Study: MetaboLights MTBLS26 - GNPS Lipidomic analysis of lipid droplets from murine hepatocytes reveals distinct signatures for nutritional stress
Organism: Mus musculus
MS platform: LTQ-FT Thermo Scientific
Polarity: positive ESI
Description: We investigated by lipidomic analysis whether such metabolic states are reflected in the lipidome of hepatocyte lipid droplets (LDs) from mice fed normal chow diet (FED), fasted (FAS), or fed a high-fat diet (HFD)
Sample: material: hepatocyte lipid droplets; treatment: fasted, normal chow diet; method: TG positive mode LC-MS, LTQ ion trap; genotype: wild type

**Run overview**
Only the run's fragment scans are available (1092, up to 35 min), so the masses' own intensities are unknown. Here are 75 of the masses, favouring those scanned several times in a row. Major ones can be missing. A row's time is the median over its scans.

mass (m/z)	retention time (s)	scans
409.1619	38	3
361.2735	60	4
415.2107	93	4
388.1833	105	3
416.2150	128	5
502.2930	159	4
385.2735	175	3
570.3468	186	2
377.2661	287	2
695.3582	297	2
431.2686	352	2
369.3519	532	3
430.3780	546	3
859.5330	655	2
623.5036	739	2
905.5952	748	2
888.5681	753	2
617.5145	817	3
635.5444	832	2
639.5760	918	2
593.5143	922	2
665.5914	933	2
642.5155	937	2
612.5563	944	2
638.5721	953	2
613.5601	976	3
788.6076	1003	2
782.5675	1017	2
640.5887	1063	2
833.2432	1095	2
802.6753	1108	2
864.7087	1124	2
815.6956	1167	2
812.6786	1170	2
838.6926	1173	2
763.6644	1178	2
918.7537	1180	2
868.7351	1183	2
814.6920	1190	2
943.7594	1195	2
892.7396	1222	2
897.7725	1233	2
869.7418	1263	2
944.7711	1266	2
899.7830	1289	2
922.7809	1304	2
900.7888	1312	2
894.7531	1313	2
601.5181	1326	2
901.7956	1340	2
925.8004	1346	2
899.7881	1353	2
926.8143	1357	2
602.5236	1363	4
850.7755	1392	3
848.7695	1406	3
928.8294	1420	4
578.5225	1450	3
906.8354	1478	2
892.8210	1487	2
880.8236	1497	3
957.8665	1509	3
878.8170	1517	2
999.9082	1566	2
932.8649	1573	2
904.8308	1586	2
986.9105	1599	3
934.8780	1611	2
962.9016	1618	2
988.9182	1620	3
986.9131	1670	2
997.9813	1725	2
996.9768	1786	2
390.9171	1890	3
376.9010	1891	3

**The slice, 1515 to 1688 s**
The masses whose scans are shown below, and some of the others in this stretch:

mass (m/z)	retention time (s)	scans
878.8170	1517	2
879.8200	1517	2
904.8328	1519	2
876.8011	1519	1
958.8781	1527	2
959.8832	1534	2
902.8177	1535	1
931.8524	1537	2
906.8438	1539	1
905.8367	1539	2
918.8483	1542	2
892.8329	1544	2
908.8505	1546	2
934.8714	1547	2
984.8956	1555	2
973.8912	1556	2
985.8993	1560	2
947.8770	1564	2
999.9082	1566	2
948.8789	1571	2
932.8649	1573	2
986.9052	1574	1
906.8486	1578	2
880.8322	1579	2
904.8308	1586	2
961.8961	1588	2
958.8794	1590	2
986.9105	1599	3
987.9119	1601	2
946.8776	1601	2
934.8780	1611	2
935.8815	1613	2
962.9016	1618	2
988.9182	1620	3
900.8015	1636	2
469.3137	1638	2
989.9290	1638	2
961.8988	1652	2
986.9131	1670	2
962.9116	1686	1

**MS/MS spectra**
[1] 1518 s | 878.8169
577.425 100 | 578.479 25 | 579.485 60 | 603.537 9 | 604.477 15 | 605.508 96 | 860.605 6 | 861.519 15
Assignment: Ion formula probably C55H108NO6+. A better scan would help confirm this. Some main peaks are unassigned, so the spectrum may be mixed.

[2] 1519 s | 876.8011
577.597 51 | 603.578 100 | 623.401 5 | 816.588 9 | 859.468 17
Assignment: Ion formula probably C55H106NO6+. A better scan would help confirm this.

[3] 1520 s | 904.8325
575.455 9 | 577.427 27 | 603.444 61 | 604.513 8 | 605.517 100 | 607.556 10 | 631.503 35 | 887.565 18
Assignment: Ion formula probably C57H110NO6+. Some main peaks are unassigned, so the spectrum may be mixed.

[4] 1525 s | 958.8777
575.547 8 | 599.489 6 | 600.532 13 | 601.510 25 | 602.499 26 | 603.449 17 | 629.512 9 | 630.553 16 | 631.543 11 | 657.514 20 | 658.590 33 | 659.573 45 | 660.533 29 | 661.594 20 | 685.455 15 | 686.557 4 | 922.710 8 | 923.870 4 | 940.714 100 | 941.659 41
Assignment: Ion formula probably C61H116NO6+. Some main peaks are unassigned, so the spectrum may be mixed.

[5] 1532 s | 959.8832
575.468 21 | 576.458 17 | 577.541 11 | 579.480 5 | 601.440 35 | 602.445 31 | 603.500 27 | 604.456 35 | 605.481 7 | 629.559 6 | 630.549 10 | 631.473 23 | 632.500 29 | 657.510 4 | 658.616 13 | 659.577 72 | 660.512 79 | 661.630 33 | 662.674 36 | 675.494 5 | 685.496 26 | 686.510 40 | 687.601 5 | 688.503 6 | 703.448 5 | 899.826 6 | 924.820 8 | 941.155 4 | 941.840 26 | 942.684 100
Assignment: Ion formula probably C61H116NO6+. What was isolated is the M+1 isotope of that ion.

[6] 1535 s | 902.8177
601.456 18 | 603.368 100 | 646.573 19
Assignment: Ion formula probably C57H108NO6+. Some main peaks are unassigned, so the spectrum may be mixed.

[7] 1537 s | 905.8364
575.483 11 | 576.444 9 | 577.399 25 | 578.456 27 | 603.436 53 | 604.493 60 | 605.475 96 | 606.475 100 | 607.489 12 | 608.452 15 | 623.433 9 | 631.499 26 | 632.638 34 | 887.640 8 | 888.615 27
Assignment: Ion formula probably C57H110NO6+. What was isolated is the M+1 isotope of that ion.

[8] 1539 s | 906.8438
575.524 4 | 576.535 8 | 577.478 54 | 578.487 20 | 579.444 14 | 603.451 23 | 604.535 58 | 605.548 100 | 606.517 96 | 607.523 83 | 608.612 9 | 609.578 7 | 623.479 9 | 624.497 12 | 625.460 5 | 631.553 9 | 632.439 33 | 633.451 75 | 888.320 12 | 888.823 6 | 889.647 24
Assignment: Ion formula probably C57H112NO6+. Some main peaks are unassigned, so the spectrum may be mixed.

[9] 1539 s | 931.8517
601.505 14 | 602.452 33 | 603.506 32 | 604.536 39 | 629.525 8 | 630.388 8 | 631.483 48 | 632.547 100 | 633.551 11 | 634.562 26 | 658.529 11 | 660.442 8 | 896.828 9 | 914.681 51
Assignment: Ion formula probably C59H112NO6+. What was isolated is the M+1 isotope of that ion.

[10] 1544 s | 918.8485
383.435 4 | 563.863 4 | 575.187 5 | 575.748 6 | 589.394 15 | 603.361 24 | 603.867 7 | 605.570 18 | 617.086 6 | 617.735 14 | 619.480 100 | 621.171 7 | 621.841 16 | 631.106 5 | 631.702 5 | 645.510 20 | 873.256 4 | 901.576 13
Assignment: Ion formula probably C58H112NO6+. Some main peaks are unassigned, so the spectrum may be mixed.

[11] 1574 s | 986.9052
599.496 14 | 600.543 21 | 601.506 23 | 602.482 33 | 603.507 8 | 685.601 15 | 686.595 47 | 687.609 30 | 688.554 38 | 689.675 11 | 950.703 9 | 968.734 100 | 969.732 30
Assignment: Ion formula probably C63H120NO6+. A better scan would help confirm this. Some main peaks are unassigned, so the spectrum may be mixed.

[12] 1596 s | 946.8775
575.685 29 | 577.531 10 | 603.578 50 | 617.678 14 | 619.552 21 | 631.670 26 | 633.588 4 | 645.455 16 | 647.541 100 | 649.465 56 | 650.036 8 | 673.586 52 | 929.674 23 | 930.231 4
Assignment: Ion formula probably C60H116NO6+. A better scan would help confirm this. Some main peaks are unassigned, so the spectrum may be mixed.

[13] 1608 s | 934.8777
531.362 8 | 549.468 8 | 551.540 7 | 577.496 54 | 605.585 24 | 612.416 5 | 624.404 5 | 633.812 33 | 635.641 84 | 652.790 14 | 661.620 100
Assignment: The ion is C59H116NO6+.

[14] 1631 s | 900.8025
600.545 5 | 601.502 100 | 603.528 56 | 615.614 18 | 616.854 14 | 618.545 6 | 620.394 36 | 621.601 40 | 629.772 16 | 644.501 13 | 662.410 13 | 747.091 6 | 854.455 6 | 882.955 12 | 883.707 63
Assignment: Ion formula probably C57H106NO6+. Confidence 0.77.
Fragment ions:
  618.545 = C39H72NO4+
  621.601 = C44H77O+

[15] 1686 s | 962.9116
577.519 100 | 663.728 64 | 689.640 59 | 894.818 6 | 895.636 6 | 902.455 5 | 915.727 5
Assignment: The ion is C61H120NO6+. Confidence 0.91. Likely class: Glycerolipids.
Fragment ions:
  577.519 = C37H69O4+
  689.640 = C45H85O4+

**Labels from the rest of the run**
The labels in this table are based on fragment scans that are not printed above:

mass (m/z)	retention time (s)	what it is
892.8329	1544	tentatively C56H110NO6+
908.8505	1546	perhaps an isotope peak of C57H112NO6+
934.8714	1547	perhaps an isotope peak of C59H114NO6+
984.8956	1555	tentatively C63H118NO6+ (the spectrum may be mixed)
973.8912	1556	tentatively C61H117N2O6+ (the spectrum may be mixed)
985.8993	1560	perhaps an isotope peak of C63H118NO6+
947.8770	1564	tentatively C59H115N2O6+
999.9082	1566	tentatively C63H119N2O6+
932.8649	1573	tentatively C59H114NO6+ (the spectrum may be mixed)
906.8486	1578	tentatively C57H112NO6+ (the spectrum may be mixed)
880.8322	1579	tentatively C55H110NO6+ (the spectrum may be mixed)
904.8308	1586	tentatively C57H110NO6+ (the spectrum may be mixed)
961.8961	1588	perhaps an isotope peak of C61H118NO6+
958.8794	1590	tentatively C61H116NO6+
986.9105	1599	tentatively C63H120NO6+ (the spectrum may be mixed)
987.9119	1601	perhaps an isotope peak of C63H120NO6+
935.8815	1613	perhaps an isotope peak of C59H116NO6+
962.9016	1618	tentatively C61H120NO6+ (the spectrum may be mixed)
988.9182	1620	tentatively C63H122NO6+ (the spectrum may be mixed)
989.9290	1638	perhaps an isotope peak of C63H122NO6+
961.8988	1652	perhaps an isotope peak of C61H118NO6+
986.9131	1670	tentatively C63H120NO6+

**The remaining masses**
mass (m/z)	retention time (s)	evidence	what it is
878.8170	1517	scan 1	tentatively C55H108NO6+ (the spectrum may be mixed)
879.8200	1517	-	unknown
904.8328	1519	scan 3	tentatively C57H110NO6+ (the spectrum may be mixed)
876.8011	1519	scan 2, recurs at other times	tentatively C55H106NO6+ (perhaps background, or a peak's tail)
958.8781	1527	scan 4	tentatively C61H116NO6+ (the spectrum may be mixed)
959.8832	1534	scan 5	perhaps an isotope peak of C61H116NO6+
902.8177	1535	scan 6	tentatively C57H108NO6+ (the spectrum may be mixed)
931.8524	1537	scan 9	perhaps an isotope peak of C59H112NO6+
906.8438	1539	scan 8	tentatively C57H112NO6+ (the spectrum may be mixed)
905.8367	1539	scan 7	perhaps an isotope peak of C57H110NO6+
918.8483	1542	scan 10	tentatively C58H112NO6+ (the spectrum may be mixed)
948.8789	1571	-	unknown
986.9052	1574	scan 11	tentatively C63H120NO6+ (the spectrum may be mixed)
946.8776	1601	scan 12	tentatively C60H116NO6+ (the spectrum may be mixed)
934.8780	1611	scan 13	probably C59H116NO6+
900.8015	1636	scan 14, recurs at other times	tentatively C57H106NO6+ (perhaps background, or a peak's tail)
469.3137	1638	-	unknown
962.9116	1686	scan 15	C61H120NO6+